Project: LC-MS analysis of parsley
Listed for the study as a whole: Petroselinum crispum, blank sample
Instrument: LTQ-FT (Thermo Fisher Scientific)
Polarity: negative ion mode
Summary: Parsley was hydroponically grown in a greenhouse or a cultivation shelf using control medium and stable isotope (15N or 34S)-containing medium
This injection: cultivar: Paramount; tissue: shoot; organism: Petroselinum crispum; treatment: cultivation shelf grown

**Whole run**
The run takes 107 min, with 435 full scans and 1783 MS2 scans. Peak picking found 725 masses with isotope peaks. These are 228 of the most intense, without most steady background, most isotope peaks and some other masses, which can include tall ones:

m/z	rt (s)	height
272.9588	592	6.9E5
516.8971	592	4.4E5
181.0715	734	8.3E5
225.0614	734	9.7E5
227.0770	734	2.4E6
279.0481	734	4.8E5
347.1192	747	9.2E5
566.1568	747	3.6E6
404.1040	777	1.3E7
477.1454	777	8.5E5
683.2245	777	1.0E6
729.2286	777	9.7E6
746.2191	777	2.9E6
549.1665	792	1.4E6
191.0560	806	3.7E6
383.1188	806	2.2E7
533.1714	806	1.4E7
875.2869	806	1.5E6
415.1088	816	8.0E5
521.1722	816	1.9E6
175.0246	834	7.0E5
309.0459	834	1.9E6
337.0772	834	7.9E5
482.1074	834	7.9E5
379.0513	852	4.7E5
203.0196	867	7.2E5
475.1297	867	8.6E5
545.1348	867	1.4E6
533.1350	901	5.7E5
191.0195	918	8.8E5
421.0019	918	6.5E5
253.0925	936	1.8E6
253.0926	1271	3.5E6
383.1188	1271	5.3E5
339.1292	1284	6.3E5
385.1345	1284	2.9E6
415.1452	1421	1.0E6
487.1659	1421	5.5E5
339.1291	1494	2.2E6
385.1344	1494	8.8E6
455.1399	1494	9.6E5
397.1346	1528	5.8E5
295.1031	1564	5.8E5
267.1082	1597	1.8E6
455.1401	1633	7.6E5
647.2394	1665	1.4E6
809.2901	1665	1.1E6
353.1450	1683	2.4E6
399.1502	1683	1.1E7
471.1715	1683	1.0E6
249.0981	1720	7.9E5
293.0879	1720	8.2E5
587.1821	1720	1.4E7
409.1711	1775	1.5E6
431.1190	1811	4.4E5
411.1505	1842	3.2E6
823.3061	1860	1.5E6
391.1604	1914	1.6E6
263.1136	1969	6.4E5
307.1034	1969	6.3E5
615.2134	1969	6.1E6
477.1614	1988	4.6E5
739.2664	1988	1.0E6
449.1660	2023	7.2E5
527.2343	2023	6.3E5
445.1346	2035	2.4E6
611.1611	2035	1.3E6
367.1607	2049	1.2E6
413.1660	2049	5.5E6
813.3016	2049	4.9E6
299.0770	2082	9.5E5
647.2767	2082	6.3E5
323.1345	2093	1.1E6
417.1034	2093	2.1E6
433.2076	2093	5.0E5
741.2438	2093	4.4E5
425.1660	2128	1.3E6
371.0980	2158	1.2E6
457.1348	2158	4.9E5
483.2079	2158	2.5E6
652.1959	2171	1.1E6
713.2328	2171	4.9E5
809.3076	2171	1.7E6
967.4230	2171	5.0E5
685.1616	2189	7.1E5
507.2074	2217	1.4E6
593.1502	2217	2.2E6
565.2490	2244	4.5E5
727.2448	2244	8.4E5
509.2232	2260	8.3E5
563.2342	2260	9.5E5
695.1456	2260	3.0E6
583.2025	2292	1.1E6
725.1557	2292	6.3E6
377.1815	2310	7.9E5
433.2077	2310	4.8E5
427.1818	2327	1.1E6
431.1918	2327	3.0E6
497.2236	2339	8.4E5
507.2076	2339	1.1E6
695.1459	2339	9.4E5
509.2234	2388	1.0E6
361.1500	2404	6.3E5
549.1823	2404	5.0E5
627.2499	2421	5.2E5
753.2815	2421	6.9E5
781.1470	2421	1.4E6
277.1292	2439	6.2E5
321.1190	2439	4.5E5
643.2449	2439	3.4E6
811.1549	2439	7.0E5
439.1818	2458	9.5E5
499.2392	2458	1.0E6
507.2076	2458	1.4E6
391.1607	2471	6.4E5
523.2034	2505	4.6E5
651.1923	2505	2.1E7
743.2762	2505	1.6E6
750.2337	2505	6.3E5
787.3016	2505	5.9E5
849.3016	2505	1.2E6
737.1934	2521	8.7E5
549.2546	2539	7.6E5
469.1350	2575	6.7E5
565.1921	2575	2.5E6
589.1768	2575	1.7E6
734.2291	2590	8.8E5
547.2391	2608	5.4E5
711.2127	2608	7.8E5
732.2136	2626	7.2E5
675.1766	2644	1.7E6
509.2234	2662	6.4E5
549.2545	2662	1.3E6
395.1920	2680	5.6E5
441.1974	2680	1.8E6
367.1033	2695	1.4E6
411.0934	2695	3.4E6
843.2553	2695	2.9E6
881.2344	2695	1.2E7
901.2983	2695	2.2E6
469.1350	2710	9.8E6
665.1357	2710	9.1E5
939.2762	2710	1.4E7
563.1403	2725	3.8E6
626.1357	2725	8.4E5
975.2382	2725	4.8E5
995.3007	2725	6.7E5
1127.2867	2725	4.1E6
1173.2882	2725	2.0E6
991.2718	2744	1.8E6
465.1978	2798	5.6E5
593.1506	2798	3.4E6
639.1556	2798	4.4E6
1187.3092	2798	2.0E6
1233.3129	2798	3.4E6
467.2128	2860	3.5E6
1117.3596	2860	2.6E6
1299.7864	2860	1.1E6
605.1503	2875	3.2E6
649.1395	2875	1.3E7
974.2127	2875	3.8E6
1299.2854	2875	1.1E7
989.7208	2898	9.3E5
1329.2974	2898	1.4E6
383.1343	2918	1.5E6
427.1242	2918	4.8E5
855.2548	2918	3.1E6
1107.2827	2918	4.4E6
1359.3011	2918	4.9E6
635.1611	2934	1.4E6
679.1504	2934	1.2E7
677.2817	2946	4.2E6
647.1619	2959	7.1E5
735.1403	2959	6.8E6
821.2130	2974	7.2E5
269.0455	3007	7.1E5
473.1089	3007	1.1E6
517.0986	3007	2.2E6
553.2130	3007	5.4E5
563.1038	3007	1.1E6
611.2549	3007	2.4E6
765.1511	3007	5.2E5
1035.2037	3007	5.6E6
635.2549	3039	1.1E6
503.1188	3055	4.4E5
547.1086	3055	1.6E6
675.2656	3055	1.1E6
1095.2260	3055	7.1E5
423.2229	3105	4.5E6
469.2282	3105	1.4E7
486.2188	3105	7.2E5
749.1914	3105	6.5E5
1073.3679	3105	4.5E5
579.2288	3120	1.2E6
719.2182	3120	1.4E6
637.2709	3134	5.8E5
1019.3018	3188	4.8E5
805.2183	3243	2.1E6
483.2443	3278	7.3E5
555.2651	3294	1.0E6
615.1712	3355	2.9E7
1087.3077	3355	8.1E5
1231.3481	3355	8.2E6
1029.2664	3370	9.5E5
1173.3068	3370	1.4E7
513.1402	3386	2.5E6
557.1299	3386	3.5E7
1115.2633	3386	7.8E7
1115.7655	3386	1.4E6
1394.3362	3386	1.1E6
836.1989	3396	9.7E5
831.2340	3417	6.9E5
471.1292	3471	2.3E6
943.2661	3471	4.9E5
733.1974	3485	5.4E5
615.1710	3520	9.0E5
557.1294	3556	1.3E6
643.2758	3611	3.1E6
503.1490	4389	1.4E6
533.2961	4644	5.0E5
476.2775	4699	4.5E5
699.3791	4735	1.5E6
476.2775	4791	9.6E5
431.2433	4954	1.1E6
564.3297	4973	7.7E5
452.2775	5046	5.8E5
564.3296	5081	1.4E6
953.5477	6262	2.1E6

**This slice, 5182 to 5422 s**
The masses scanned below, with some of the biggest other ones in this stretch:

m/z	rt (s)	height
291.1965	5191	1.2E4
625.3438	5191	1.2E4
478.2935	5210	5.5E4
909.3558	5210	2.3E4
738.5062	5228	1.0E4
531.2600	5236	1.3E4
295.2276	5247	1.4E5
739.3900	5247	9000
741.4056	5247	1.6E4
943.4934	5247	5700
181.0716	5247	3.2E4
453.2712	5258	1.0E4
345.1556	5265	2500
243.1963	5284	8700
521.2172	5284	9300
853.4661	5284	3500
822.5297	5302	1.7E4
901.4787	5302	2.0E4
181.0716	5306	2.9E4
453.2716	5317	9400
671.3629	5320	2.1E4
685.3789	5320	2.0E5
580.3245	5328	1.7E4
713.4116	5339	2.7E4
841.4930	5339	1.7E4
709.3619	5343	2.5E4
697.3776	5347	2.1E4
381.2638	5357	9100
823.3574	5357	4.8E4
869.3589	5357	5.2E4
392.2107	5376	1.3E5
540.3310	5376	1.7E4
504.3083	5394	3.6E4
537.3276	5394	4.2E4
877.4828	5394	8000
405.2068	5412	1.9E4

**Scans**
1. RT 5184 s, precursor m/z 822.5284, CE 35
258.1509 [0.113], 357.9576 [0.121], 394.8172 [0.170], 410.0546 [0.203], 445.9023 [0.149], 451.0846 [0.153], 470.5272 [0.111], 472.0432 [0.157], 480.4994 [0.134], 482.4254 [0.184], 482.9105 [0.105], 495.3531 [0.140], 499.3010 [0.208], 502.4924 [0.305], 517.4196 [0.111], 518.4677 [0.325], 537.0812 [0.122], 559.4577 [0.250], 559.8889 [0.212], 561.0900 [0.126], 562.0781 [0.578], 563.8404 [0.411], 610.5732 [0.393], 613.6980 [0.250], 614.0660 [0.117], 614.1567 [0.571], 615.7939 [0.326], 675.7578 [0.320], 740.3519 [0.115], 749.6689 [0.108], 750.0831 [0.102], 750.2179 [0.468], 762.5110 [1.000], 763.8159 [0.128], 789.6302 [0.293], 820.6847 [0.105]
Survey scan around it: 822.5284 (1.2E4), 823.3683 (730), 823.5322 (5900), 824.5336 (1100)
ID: Ion formula probably C45H77NO10P-. Much of the strong signal is not assigned to this ion.

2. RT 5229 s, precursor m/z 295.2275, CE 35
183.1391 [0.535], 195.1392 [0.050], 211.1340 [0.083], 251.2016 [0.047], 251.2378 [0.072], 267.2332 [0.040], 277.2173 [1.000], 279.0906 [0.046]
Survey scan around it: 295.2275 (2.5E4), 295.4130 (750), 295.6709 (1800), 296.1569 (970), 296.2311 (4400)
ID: C18H31O3-; most likely C18H32O3 as [M-H]-. No structure assigned. Estimated probability 0.80.
Peak assignments:
183.1391 C11H19O2-
195.1392 C12H19O2-
211.1340 C12H19O3-
251.2016 C16H27O2-
251.2378 C17H31O-
267.2332 C17H31O2-
277.2173 C18H29O2-

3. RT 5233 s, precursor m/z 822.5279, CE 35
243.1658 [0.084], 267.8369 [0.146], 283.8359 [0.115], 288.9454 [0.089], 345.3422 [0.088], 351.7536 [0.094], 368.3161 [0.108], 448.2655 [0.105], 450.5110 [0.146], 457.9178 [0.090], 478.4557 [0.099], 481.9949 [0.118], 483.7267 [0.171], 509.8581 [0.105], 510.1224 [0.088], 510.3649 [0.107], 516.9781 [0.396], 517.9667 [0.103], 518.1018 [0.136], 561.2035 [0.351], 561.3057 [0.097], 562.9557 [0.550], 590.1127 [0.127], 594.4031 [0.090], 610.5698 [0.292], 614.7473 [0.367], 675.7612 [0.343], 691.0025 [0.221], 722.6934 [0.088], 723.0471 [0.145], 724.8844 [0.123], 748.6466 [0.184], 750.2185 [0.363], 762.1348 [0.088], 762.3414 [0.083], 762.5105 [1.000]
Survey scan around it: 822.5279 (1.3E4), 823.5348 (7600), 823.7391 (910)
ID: Ion formula probably C45H77NO10P-. Much of the strong signal is not assigned to this ion.

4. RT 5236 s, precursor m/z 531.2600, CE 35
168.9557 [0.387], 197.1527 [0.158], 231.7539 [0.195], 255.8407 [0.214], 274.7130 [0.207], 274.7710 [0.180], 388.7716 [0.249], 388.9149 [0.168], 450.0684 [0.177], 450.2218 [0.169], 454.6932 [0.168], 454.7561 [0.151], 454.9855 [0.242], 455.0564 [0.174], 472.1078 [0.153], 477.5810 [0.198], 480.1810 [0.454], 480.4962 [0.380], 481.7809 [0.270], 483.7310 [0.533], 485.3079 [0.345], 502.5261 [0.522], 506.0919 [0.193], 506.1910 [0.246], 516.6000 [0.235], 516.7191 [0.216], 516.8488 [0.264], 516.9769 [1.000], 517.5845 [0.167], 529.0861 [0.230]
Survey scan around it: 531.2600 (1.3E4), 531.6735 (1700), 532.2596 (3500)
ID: Ion formula probably C29H39O9-. A better scan would help confirm this. Much of the strong signal is not assigned to this ion.

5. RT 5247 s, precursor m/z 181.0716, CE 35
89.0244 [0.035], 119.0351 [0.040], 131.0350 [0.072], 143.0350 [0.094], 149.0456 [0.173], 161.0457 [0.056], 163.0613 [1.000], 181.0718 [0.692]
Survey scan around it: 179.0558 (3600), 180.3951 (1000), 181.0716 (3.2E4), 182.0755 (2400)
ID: Likely Mannitol, OCC(O)C(O)C(O)C(O)CO or a close isomer (C6H14O6, [M-H]-). Estimated probability 0.89. Class: Organooxygen compounds.
Peak assignments:
119.0351 C4H7O4-
131.0350 C5H7O4-
149.0456 C5H9O5-
163.0613 C6H11O5-
181.0718 C6H13O6- precursor

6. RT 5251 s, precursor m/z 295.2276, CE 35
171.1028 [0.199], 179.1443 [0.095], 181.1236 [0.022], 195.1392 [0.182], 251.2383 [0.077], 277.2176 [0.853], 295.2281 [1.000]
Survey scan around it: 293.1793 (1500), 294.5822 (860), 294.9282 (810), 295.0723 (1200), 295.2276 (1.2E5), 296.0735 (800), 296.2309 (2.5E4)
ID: Tentatively the lipid FA 18:2;O (C18H32O3, [M-H]-). Estimated probability 0.57.
Peak assignments:
171.1028 C9H15O3-
179.1443 C12H19O-
195.1392 C12H19O2-
251.2383 C17H31O-
277.2176 C18H29O2-
295.2281 C18H31O3- precursor

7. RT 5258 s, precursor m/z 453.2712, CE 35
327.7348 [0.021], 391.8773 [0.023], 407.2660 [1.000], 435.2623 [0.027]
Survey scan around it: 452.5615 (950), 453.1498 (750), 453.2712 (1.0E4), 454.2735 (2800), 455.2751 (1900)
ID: Losses from the precursor: CH2O2 to 407.2660. Tentative formulas, best first: C22H37N4O6-, score 0.39.

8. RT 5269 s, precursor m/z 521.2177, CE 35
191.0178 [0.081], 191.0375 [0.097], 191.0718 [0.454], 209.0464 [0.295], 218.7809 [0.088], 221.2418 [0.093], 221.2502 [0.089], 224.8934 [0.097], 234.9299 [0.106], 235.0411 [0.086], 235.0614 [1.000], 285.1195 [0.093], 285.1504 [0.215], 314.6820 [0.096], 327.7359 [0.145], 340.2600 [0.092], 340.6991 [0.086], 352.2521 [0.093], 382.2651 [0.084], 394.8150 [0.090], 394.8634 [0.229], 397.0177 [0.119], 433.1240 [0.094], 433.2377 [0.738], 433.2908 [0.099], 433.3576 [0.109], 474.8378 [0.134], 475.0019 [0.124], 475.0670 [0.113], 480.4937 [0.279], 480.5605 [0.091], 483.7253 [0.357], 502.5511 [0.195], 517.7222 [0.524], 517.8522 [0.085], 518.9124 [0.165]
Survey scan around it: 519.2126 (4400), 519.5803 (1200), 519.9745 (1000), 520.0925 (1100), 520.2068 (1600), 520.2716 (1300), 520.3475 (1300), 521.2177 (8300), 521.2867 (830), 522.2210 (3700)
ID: Ion formula probably C30H33O8-. Estimated probability 0.52.
Peak assignments:
191.0718 C11H11O3-
209.0464 C10H9O5-
235.0614 C12H11O5-
285.1504 C18H21O3-
433.2377 C28H33O4-

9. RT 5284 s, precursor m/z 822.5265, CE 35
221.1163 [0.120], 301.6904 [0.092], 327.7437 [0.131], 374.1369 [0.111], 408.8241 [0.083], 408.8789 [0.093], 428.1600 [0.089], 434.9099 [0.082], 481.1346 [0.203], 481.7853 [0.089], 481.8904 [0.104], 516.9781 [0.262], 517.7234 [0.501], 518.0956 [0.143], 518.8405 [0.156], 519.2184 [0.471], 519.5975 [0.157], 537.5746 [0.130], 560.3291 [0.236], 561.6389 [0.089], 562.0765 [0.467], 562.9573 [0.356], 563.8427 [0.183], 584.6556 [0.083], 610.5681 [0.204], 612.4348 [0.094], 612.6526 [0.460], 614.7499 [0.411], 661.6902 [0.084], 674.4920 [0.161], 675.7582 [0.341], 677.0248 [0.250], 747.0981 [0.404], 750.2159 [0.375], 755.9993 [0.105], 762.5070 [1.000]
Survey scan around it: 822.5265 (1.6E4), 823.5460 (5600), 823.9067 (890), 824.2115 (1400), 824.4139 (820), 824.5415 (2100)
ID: Ion formula probably C45H77NO10P-. A better scan would help confirm this. Much of the strong signal is not assigned to this ion.

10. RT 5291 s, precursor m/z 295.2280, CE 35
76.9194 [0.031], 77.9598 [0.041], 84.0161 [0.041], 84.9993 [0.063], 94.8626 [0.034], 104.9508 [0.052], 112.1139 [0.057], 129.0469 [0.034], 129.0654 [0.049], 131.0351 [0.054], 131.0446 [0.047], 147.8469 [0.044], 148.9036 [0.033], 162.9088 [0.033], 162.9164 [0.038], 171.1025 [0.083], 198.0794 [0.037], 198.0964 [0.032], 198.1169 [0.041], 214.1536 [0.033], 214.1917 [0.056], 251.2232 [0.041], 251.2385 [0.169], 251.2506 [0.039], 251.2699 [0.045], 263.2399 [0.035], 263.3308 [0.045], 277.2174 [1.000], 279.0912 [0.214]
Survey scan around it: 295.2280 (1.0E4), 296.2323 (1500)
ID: C18H31O3-; most likely C18H32O3 as [M-H]-. No structure assigned. Estimated probability 0.90. Class: Fatty Acyls.
Peak assignments:
171.1025 C9H15O3-
251.2385 C17H31O-
277.2174 C18H29O2-

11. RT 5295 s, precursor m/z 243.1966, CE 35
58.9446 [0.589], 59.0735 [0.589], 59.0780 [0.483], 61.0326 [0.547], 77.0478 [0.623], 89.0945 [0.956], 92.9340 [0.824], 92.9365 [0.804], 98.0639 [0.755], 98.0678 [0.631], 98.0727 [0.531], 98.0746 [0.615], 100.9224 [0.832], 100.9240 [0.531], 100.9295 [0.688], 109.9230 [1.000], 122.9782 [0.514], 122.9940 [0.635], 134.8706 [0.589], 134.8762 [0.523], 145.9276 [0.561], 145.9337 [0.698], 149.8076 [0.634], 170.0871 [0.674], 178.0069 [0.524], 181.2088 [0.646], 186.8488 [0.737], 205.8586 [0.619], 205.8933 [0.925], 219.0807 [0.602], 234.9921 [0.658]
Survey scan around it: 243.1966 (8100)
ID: Ion formula probably C14H27O3-. Much of the strong signal is not assigned to this ion.

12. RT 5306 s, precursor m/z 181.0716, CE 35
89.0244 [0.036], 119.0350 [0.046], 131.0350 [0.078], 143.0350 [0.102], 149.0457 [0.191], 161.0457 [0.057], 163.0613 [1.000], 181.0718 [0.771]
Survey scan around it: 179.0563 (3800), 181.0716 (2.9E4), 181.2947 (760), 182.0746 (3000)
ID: Likely Mannitol, OCC(O)C(O)C(O)C(O)CO or a close isomer (C6H14O6, [M-H]-). Estimated probability 0.89. Class: Organooxygen compounds.
Peak assignments:
119.0350 C4H7O4-
131.0350 C5H7O4-
149.0457 C5H9O5-
163.0613 C6H11O5-
181.0718 C6H13O6- precursor

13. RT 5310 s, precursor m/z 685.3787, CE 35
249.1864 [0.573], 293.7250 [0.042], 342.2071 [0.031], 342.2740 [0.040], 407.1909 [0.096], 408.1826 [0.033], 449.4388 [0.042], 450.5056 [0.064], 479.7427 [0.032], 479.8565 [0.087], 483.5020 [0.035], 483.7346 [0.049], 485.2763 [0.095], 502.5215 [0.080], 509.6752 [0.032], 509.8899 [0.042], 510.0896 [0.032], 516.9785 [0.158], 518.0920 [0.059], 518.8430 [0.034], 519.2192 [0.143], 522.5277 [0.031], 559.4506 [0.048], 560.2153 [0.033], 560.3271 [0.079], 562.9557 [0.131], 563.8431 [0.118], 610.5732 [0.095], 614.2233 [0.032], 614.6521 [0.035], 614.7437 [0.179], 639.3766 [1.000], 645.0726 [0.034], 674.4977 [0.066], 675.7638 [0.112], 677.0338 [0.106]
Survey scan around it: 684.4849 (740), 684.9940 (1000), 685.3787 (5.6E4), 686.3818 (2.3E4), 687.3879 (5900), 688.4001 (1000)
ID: Ion formula probably C35H57O13-. Estimated probability 0.59.
Peak assignments:
249.1864 C16H25O2-
407.1909 C18H31O10-
485.2763 C25H41O9-
639.3766 C34H55O11-

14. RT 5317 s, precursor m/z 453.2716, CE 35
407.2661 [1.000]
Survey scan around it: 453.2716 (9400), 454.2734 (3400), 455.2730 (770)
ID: Losses from the precursor: CH2O2 to 407.2661. Tentative formulas, best first: C22H37N4O6-, score 0.43.

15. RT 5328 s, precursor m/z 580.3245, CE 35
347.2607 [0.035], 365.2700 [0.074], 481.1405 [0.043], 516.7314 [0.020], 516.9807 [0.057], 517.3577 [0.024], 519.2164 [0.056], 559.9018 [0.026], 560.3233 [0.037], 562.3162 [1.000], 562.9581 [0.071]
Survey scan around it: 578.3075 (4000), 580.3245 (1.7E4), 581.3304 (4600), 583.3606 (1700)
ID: Losses from the precursor: H2O to 562.3162. Tentative formulas, best first: C27H51NO10P-, score 0.78. The first would be C27H52NO10P as [M-H]-. If C27H51NO10P-: fragments: 562.3162 C27H49NO9P-, 365.2700 C22H37O4-.

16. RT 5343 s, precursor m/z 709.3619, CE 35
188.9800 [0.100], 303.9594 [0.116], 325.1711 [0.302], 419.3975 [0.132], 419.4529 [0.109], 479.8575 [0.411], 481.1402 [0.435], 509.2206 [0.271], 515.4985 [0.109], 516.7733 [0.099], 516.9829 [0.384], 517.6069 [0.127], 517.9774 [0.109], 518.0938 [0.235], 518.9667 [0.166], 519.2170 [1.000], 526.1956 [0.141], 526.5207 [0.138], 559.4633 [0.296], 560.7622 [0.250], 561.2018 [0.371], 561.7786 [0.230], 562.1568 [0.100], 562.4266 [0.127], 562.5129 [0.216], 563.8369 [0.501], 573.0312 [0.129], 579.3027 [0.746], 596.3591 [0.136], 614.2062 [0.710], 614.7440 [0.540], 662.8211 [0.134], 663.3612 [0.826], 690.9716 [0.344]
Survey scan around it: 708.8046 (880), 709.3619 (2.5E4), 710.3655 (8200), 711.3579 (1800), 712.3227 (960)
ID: Not annotated.

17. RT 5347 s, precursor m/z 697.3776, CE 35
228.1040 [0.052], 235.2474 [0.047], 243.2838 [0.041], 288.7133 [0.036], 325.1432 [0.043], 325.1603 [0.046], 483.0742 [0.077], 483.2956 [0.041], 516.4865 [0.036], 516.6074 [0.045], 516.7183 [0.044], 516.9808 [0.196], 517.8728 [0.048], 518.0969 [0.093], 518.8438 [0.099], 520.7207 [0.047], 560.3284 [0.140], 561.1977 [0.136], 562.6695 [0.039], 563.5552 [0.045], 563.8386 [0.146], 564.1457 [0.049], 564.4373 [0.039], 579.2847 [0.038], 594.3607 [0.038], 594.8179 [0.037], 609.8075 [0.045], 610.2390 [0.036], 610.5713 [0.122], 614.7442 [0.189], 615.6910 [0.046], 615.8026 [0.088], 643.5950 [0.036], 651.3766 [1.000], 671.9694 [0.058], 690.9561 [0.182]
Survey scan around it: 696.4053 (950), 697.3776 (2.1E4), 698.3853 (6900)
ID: Tentative formulas, best first: C36H57O13-, score 0.19.

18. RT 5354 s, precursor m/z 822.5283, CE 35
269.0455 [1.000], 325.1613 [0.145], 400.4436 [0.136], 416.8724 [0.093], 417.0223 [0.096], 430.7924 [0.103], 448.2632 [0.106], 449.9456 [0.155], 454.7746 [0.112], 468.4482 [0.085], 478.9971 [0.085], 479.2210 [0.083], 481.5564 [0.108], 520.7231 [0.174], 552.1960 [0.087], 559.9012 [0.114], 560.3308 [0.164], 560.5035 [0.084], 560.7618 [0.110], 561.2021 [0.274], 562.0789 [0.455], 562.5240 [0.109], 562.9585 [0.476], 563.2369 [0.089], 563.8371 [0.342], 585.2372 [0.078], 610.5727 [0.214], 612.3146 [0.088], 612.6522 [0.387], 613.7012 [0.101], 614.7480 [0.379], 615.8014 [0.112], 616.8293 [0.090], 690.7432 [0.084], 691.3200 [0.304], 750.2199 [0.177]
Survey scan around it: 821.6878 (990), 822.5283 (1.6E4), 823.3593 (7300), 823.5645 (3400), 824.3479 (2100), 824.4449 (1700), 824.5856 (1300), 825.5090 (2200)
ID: Tentatively the lipid PC 36:6 (C44H76NO8P, [M+HCOO]-). Much of the strong signal is not assigned to this ion.

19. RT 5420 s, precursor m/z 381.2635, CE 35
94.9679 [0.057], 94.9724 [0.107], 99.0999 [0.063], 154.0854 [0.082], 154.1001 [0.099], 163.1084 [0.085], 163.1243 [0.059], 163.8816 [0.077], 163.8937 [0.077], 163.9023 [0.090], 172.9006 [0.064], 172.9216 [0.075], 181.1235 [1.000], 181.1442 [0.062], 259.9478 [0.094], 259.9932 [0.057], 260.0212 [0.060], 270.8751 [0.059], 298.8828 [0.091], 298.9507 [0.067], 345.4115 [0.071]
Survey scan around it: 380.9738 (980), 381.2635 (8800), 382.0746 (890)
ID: Ion formula probably C22H37O5-. Estimated probability 0.64.
Peak assignments:
181.1235 C11H17O2-

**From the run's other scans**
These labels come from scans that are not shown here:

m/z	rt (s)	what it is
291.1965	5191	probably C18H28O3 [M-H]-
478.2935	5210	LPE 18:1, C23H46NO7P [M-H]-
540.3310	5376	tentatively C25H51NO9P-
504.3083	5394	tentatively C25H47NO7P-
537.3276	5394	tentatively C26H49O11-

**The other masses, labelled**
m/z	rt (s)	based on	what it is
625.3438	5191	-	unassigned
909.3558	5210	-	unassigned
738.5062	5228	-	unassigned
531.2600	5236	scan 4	tentatively C29H39O9- (the spectrum may be mixed)
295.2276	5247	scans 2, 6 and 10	tentatively FA 18:2;O, C18H32O3 [M-H]-
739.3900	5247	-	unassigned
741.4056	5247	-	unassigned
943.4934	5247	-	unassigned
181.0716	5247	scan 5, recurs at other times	likely Mannitol or an isomer, C6H14O6 [M-H]- (perhaps background, or a peak's tail)
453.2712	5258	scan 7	unassigned
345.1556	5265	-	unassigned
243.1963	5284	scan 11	tentatively C14H27O3- (the spectrum may be mixed)
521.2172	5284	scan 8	tentatively C30H33O8-
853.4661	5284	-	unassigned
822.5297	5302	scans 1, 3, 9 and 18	tentatively PC 36:6, C44H76NO8P [M+HCOO]- (the spectrum may be mixed)
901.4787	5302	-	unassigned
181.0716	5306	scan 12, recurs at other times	likely Mannitol or an isomer, C6H14O6 [M-H]- (perhaps background, or a peak's tail)
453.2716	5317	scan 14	unassigned
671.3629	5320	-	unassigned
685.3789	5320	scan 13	tentatively C35H57O13-
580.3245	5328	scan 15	unassigned
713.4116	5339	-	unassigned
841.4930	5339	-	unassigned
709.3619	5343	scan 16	unassigned
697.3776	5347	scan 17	unassigned
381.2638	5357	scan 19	tentatively C22H37O5-
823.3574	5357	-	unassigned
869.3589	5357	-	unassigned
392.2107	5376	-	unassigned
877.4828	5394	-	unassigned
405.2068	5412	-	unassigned